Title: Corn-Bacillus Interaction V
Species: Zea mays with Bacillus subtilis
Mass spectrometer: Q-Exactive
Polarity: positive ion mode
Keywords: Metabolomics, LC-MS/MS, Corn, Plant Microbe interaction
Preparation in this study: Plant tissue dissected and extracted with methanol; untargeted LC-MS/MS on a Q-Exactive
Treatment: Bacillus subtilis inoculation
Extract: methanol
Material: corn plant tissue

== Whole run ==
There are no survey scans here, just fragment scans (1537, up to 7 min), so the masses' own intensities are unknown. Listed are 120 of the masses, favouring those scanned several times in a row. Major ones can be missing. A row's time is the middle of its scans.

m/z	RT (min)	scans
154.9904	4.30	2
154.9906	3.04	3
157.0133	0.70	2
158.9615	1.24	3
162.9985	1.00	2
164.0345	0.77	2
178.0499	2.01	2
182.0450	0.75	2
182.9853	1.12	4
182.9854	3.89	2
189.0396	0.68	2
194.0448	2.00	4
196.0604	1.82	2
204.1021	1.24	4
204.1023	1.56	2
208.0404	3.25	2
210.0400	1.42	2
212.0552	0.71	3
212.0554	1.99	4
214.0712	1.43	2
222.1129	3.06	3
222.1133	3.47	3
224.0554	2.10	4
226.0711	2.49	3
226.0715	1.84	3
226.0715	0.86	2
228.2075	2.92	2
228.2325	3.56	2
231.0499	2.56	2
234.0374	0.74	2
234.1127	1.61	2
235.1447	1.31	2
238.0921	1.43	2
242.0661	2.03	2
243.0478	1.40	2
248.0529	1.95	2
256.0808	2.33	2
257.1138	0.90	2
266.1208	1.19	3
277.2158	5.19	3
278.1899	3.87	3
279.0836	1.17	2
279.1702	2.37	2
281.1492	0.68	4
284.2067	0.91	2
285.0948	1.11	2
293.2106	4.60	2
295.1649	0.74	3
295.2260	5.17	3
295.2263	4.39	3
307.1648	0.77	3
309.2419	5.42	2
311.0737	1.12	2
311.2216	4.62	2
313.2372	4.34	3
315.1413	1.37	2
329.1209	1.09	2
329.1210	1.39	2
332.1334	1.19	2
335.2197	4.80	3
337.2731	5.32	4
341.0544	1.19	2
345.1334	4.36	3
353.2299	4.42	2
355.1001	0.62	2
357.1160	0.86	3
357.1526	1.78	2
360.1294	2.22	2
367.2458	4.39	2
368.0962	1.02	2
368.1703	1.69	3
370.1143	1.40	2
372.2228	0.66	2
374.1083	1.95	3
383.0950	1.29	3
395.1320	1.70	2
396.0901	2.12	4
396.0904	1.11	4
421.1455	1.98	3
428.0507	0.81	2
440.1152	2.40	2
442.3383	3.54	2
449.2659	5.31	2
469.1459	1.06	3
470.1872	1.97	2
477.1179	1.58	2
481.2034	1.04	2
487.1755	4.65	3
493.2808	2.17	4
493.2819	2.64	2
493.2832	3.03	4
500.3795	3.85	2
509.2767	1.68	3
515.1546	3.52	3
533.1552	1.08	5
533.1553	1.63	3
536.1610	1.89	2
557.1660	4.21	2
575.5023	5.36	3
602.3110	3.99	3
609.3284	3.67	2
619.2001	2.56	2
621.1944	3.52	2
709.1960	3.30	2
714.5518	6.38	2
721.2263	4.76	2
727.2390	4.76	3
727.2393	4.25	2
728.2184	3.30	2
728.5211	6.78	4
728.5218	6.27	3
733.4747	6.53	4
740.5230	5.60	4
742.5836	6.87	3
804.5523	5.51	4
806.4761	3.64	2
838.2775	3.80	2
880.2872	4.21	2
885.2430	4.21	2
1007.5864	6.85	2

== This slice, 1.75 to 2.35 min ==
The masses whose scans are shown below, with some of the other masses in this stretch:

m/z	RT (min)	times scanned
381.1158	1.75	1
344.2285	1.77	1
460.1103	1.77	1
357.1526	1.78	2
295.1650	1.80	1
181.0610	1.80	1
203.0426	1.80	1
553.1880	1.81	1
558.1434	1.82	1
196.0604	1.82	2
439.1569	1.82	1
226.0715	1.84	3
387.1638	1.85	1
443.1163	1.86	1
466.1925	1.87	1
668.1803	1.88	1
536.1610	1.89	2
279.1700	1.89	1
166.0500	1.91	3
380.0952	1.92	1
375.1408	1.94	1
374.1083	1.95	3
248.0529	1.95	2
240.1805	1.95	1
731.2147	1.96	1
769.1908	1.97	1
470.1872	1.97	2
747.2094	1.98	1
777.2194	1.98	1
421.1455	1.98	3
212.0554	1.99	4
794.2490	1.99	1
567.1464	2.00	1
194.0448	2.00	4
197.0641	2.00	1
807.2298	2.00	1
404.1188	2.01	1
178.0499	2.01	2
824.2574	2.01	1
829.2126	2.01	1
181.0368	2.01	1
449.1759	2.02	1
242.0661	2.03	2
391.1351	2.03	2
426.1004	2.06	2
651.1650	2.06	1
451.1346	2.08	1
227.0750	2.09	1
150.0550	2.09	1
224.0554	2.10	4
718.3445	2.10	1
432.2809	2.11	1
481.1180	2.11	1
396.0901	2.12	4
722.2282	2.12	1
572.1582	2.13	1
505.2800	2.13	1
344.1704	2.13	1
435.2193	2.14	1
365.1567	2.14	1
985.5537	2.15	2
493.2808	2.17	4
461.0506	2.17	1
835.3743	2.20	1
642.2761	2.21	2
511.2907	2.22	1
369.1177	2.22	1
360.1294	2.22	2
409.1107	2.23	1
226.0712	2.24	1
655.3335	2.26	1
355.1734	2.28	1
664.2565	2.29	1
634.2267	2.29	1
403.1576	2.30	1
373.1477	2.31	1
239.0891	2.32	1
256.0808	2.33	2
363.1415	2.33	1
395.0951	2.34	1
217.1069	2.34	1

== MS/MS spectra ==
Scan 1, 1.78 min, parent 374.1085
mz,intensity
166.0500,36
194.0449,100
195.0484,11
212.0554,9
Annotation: The precursor loses C6H10O5 (an anhydrohexose) to 212.0554, C6H12O6 (a hexose) to 194.0449. [M+H]+ of C15H19NO10. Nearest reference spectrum DIMBOA + O-Hex, COc1ccc2c(c1)OC(OC1OC(CO)C(O)C(O)C1O)C(=O)N2O; the fit is partial, so an isomer is as likely. Belongs to Organic oxygen compounds > Organooxygen compounds.

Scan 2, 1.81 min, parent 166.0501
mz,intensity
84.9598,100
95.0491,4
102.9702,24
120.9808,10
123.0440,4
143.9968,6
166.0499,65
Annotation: The ion is C8H8NO3+. May be an in-source fragment. Much of the strong signal is not assigned to this ion.

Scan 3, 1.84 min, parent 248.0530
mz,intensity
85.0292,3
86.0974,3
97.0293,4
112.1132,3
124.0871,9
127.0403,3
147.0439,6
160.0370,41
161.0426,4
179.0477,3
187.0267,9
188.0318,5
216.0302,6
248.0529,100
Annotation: Ion C10H11NNaO5+, likely [M+Na]+ of C10H11NO5; structure open. This ion alone may not settle the call.

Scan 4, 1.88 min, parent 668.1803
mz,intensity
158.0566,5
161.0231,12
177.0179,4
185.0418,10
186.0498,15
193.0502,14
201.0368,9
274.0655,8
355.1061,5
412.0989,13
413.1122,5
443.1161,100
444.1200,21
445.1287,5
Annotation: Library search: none. Ranked ion formulas (unconfirmed): C27H35NNaO17+, score 0.12.

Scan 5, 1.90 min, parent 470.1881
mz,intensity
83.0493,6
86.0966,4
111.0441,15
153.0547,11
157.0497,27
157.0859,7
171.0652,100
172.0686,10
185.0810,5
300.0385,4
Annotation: Peaks explained: 171.0652 C8H11O4+, 157.0497 C7H9O4+, 111.0441 C6H7O2+. Ion C18H32NO13+, likely [M+NH4]+ of C18H28O13; structure open.

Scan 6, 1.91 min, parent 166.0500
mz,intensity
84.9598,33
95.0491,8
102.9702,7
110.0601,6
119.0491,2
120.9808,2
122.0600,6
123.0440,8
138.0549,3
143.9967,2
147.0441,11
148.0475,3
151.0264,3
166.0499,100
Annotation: The ion is C8H8NO3+. May be an in-source fragment.

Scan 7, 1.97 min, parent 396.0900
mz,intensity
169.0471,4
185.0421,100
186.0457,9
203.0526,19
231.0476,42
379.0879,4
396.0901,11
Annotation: Assigned ions: 231.0476 C7H12NaO7+, 203.0526 C6H12NaO6+, 185.0421 C6H10NaO5+, 169.0471 C6H10NaO4+. [M+Na]+ of C15H19NO10; probably DIMBOA + O-Hex, COc1ccc2c(c1)OC(OC1OC(CO)C(O)C(O)C1O)C(=O)N2O or a near isomer.

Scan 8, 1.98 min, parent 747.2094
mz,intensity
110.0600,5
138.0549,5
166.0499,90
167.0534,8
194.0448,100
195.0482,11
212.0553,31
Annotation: Appears at about the same time as scan 1, and the two masses fit one molecule, C15H19NO10, as [M+H]+ there and [2M+H]+ here. That would make the ion C30H39N2O20+.

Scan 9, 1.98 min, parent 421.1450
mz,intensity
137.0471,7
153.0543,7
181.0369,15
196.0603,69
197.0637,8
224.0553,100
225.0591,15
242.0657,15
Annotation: [M+NH4]+ of C16H21NO11; probably COc1ccc2c(c1OC)OC(OC1OC(CO)C(O)C(O)C1O)C(=O)N2O or a near isomer. Class: Organooxygen compounds.

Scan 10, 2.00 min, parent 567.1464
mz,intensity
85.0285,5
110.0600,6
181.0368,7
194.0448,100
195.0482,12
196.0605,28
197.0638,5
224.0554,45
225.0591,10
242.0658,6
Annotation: Best ion formula, uncertain: C24H27N2O14+.

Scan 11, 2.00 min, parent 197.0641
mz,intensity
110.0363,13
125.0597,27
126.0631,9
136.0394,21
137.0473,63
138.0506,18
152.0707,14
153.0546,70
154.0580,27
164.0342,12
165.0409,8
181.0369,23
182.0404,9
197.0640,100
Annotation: Ion C9H10NO4+, likely [M+H]+ of C9H9NO4; structure open. The selected precursor is its M+1 isotope peak.

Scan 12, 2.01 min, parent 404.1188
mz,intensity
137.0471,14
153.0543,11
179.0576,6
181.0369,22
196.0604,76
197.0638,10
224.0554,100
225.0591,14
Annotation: Appears at about the same time as scan 9, and the two masses fit one molecule, C16H21NO11, as [M+NH4]+ there and [M+H]+ here. [M+H]+ of C16H21NO11; a weak lead is COc1ccc2c(c1OC)OC(OC1OC(CO)C(O)C(O)C1O)C(=O)N2O or something close to it. Class: Organooxygen compounds.

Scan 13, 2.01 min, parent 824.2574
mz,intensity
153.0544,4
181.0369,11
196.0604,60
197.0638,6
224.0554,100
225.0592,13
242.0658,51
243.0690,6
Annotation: Appears at about the same time as scan 9, and together they fit one molecule, C16H21NO11, as [M+NH4]+ there and [2M+NH4]+ here. That would make the ion C32H46N3O22+.

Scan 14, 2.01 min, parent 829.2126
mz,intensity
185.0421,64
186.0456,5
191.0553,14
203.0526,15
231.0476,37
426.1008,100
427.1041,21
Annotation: Elutes with scan 9, and together they fit one molecule, C16H21NO11, as [M+NH4]+ there and [2M+Na]+ here. So this ion is probably C32H42N2NaO22+.

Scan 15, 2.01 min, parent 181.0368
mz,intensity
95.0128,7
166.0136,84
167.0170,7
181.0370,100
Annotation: Likely calcium adduct ion: CaC2H11N3O4+.

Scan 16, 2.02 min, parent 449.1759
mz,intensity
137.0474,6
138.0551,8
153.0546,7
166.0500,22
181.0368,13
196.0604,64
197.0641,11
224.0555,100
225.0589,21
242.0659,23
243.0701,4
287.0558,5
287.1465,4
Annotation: Fragments: 242.0659 C10H12NO6+, 224.0555 C10H10NO5+, 196.0604 C9H10NO4+. Ion C18H29N2O11+, likely [M+NH4]+ of C18H25NO11; structure open.

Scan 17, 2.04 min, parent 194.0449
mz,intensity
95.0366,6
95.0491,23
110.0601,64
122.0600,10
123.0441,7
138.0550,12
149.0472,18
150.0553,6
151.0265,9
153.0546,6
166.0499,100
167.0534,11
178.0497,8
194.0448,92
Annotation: Fragments: 166.0499 C8H8NO3+, 110.0601 C6H8NO+. The ion is C9H8NO4+.

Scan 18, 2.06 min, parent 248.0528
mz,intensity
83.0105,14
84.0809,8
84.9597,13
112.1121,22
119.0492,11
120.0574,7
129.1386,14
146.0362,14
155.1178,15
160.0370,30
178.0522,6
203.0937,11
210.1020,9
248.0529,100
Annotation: The ion is C10H11NNaO5+. This ion alone may not settle the call.

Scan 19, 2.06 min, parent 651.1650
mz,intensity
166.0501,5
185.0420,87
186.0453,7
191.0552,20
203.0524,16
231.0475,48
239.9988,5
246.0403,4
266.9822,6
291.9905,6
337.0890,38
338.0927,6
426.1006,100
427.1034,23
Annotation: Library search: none. Formula: undetermined.

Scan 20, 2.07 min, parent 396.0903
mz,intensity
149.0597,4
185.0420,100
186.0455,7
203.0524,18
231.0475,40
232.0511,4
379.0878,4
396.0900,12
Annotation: [M+Na]+ of C15H19NO10; probably DIMBOA + O-Hex, COc1ccc2c(c1)OC(OC1OC(CO)C(O)C(O)C1O)C(=O)N2O or a near isomer.

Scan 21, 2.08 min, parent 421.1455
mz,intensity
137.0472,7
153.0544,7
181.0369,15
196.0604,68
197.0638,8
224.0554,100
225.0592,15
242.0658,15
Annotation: Peaks explained: 242.0658 C10H12NO6+, 224.0554 C10H10NO5+, 196.0604 C9H10NO4+, 153.0544 C8H9O3+. [M+NH4]+ of C16H21NO11; probably COc1ccc2c(c1OC)OC(OC1OC(CO)C(O)C(O)C1O)C(=O)N2O or a near isomer. Class: Organooxygen compounds.

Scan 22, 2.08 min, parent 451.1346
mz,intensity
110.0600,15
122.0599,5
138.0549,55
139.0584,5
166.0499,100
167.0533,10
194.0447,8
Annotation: Best ion formula, uncertain: C20H23N2O10+.

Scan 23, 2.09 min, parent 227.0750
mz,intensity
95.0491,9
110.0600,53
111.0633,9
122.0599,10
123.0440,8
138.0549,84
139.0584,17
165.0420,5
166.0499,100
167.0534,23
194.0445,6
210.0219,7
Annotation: Likely metal adduct ion.

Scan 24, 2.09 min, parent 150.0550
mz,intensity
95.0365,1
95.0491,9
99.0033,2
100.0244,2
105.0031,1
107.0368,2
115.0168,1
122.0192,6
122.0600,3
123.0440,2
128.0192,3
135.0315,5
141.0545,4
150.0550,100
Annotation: Ion C8H8NO2+, likely [M+H]+ of C8H7NO2; structure open.

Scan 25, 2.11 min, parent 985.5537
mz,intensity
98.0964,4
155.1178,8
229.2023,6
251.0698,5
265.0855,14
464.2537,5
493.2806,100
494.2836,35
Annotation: Best ion formula, uncertain: C56H73N8O8+.

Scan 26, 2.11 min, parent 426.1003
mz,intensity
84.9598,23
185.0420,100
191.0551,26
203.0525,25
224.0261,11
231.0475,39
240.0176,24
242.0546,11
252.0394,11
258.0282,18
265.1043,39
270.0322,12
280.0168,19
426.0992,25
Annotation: Appears at about the same time as scan 9, and the two masses fit one molecule, C16H21NO11, as [M+NH4]+ there and [M+Na]+ here. The ion is then C16H21NNaO11+.
Ranked candidates for C16H21NO11 [M+Na]+: COc1ccc2c(c1OC)OC(OC1OC(CO)C(O)C(O)C1O)C(=O)N2O: 0.38 | COc1ccc2c(c1)OC(O)(C1(O)C(O)OC(CO)C(O)C1O)C(=O)N2OC: 0.04 | COc1cc2c(cc1OC)N(O)C(=O)C(OC1OC(CO)C(O)C(O)C1O)O2 (in silico): 0.03 | COc1c(CO)ccc2c1OC(OC1OC(CO)C(O)C(O)C1O)C(=O)N2O: 0.03 | none of these: 0.52

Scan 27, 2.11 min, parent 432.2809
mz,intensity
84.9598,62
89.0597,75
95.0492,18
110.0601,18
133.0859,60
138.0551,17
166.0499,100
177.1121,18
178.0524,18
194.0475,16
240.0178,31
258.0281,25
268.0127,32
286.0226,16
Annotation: Best ion formula, uncertain: C18H42NO10+. A better scan would help confirm this.

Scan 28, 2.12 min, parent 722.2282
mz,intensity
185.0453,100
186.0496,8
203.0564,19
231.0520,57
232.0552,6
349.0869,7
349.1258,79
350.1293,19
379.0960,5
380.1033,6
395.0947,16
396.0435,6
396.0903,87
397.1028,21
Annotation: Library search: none. Ranked ion formulas (unconfirmed): C32H45NNaO12S2+, score 0.12.

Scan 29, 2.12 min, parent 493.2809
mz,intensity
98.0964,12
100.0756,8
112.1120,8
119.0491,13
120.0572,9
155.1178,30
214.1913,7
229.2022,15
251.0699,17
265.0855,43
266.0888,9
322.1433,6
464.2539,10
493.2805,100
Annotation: [M+H]+ of C28H36N4O4; a weak lead is O=C1C2c3cc(ccc3OC2c2ccc(O)cc2)C2CC(O)=NCCCN1CCCCNCCCN2 or something close to it. Class: 2-arylbenzofuran flavonoids.
Ranked candidates for C28H36N4O4 [M+H]+: O=C1C2c3cc(ccc3OC2c2ccc(O)cc2)C2CC(O)=NCCCN1CCCCNCCCN2: 0.35 | O=C1CC2NCCCNCCCCN(CCCN1)C(=O)C=Cc1ccc(O)c(c1)Oc1ccc2cc1: 0.12 | O=C1CC2NCCCNCCCCN(CCCN1)C(=O)C1c3c(cccc32)OC1c1ccc(O)cc1: 0.11 | O=C1CC2NCCCCNCCCN(CCCN1)C(=O)C1c3cc2ccc3OC1c1ccc(O)cc1: 0.06 | none of these: 0.36

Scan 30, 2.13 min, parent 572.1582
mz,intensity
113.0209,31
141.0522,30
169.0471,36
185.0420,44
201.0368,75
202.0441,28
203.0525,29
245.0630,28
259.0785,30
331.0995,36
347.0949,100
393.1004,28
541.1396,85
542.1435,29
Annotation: Peaks explained: 347.0949 C12H20NaO10+, 201.0368 C6H10NaO6+, 185.0420 C6H10NaO5+, 169.0471 C6H10NaO4+. Best ion formula, uncertain: C22H31NNaO15+.

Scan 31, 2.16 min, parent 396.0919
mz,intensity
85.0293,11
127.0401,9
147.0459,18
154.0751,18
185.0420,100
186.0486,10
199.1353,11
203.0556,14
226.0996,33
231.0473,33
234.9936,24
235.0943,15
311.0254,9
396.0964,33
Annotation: [M+Na]+ of C15H19NO10; a weak lead is DIMBOA + O-Hex, COc1ccc2c(c1)OC(OC1OC(CO)C(O)C(O)C1O)C(=O)N2O or something close to it. A better scan would help confirm this.

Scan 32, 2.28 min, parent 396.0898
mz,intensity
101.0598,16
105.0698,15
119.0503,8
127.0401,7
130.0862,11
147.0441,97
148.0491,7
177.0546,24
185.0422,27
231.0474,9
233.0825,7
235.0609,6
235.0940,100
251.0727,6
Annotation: [M+Na]+ of C15H19NO10; a weak lead is DIMBOA + O-Hex, COc1ccc2c(c1)OC(OC1OC(CO)C(O)C(O)C1O)C(=O)N2O or something close to it. A better scan would help confirm this.

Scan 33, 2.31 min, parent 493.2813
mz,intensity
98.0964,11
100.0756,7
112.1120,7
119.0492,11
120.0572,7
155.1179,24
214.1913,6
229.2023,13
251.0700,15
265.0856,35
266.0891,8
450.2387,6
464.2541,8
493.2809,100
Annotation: [M+H]+ of C28H36N4O4; a weak lead is O=C1C2c3cc(ccc3OC2c2ccc(O)cc2)C2CC(O)=NCCCN1CCCCNCCCN2 or something close to it. Class: 2-arylbenzofuran flavonoids.
Ranked candidates for C28H36N4O4 [M+H]+: O=C1C2c3cc(ccc3OC2c2ccc(O)cc2)C2CC(O)=NCCCN1CCCCNCCCN2: 0.35 | O=C1CC2NCCCNCCCCN(CCCN1)C(=O)C=Cc1ccc(O)c(c1)Oc1ccc2cc1: 0.12 | O=C1CC2NCCCNCCCCN(CCCN1)C(=O)C1c3c(cccc32)OC1c1ccc(O)cc1: 0.11 | O=C1CC2NCCCCNCCCN(CCCN1)C(=O)C1c3cc2ccc3OC1c1ccc(O)cc1: 0.06 | none of these: 0.36

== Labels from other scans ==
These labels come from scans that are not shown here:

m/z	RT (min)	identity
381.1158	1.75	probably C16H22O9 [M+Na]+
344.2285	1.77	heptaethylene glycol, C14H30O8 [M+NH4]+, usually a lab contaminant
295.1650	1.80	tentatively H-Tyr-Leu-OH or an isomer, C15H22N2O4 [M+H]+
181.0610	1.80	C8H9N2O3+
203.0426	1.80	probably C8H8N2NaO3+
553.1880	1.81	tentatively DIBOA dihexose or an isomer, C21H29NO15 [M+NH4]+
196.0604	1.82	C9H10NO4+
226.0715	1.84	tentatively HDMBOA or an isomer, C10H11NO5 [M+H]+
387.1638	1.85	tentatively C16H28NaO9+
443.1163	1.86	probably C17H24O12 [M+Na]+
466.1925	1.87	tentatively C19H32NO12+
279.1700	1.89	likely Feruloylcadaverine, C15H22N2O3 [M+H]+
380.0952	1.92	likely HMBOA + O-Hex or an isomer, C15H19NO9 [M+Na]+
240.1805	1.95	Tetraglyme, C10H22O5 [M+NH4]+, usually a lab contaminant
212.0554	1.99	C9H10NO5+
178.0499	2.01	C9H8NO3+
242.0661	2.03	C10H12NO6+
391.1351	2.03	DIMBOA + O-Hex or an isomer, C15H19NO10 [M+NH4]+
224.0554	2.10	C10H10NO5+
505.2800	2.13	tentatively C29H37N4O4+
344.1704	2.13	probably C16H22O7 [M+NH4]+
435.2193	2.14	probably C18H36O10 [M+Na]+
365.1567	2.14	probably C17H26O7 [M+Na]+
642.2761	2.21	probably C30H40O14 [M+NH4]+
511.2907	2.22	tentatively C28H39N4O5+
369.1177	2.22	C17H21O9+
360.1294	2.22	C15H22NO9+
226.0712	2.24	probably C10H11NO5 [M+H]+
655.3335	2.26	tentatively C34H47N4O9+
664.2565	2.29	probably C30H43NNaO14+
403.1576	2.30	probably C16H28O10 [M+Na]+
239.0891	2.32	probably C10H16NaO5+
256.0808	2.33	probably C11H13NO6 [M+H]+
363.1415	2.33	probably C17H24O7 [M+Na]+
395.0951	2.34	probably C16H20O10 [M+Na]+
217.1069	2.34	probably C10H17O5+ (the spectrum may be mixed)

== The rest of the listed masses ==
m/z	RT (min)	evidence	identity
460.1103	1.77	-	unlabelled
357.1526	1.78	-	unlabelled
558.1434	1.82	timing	probably [M+Na]+ of the molecule that gives 553.1880 (tentatively DIBOA dihexose or an isomer)
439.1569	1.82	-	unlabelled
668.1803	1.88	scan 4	unlabelled
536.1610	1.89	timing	probably [M+H]+ of the molecule that gives 553.1880 (tentatively DIBOA dihexose or an isomer)
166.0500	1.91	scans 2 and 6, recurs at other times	probably C8H8NO3+ (the spectrum may be mixed) (perhaps background, or a peak's tail)
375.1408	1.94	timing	probably [M+NH4]+ of the molecule that gives 380.0952 (likely HMBOA + O-Hex or an isomer)
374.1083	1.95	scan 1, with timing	probably [M+H]+ of the molecule that gives 391.1351 (DIMBOA + O-Hex or an isomer)
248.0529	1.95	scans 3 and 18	probably C10H11NO5 [M+Na]+
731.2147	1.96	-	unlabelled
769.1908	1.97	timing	probably [2M+Na]+ of the molecule that gives 391.1351 (DIMBOA + O-Hex or an isomer)
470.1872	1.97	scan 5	probably C18H28O13 [M+NH4]+
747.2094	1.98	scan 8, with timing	probably [2M+H]+ of the molecule that gives 391.1351 (DIMBOA + O-Hex or an isomer)
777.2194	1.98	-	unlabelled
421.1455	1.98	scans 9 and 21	likely COc1ccc2c(c1OC)OC(OC1OC(CO)C(O)C(O)C1O)C(=O)N2O or an isomer, C16H21NO11 [M+NH4]+
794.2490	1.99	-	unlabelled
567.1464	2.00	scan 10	tentatively C24H27N2O14+
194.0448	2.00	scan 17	C9H8NO4+
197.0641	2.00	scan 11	perhaps an isotope peak of C9H10NO4+
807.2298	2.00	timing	probably [2M+H]+ of the molecule that gives 421.1455 (C16H21NO11)
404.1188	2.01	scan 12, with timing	probably [M+H]+ of the molecule that gives 421.1455 (C16H21NO11)
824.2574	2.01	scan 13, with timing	probably [2M+NH4]+ of the molecule that gives 421.1455 (C16H21NO11)
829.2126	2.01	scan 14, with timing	probably [2M+Na]+ of the molecule that gives 421.1455 (C16H21NO11)
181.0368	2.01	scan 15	probably a calcium adduct ion
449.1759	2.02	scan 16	probably C18H25NO11 [M+NH4]+
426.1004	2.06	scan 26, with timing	probably [M+Na]+ of the molecule that gives 421.1455 (C16H21NO11)
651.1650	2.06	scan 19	unlabelled
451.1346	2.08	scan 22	tentatively C20H23N2O10+
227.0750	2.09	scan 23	probably a metal adduct ion
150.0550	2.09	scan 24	probably C8H7NO2 [M+H]+
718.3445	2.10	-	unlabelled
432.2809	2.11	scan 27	tentatively C18H42NO10+
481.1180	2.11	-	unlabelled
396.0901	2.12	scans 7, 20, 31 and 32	likely DIMBOA + O-Hex or an isomer, C15H19NO10 [M+Na]+
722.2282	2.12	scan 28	unlabelled
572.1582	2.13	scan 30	tentatively C22H31NNaO15+
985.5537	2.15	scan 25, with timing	probably [2M+H]+ of the molecule that gives 493.2808 (C28H36N4O4)
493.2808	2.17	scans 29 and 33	tentatively O=C1C2c3cc(ccc3OC2c2ccc(O)cc2)C2CC(O)=NCCCN1CCCCNCCCN2 or an isomer, C28H36N4O4 [M+H]+
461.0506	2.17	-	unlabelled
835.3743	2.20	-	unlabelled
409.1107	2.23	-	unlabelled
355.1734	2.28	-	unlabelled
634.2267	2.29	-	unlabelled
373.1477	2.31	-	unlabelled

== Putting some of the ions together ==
- At 1.81 min, 3 masses probably come from one molecule, tentatively DIBOA dihexose or an isomer (C21H29NO15): 553.1880 [M+NH4]+, 536.1610 [M+H]+ and 558.1434 [M+Na]+.
- At 1.92 min, 2 masses probably come from one molecule, likely HMBOA + O-Hex or an isomer (C15H19NO9): 380.0952 [M+Na]+ and 375.1408 [M+NH4]+.
- At 1.98 min, 6 masses probably come from one molecule, likely COc1ccc2c(c1OC)OC(OC1OC(CO)C(O)C(O)C1O)C(=O)N2O or an isomer (C16H21NO11): 421.1455 [M+NH4]+, 404.1188 [M+H]+, 426.1004 [M+Na]+, 807.2298 [2M+H]+, 829.2126 [2M+Na]+ and 824.2574 [2M+NH4]+.
- At 2.03 min, 4 masses probably come from one molecule, DIMBOA + O-Hex or an isomer (C15H19NO10): 391.1351 [M+NH4]+, 374.1083 [M+H]+, 747.2094 [2M+H]+ and 769.1908 [2M+Na]+.
- At 2.17 min, 2 masses probably come from one molecule, tentatively O=C1C2c3cc(ccc3OC2c2ccc(O)cc2)C2CC(O)=NCCCN1CCCCNCCCN2 or an isomer (C28H36N4O4): 493.2808 [M+H]+ and 985.5537 [2M+H]+.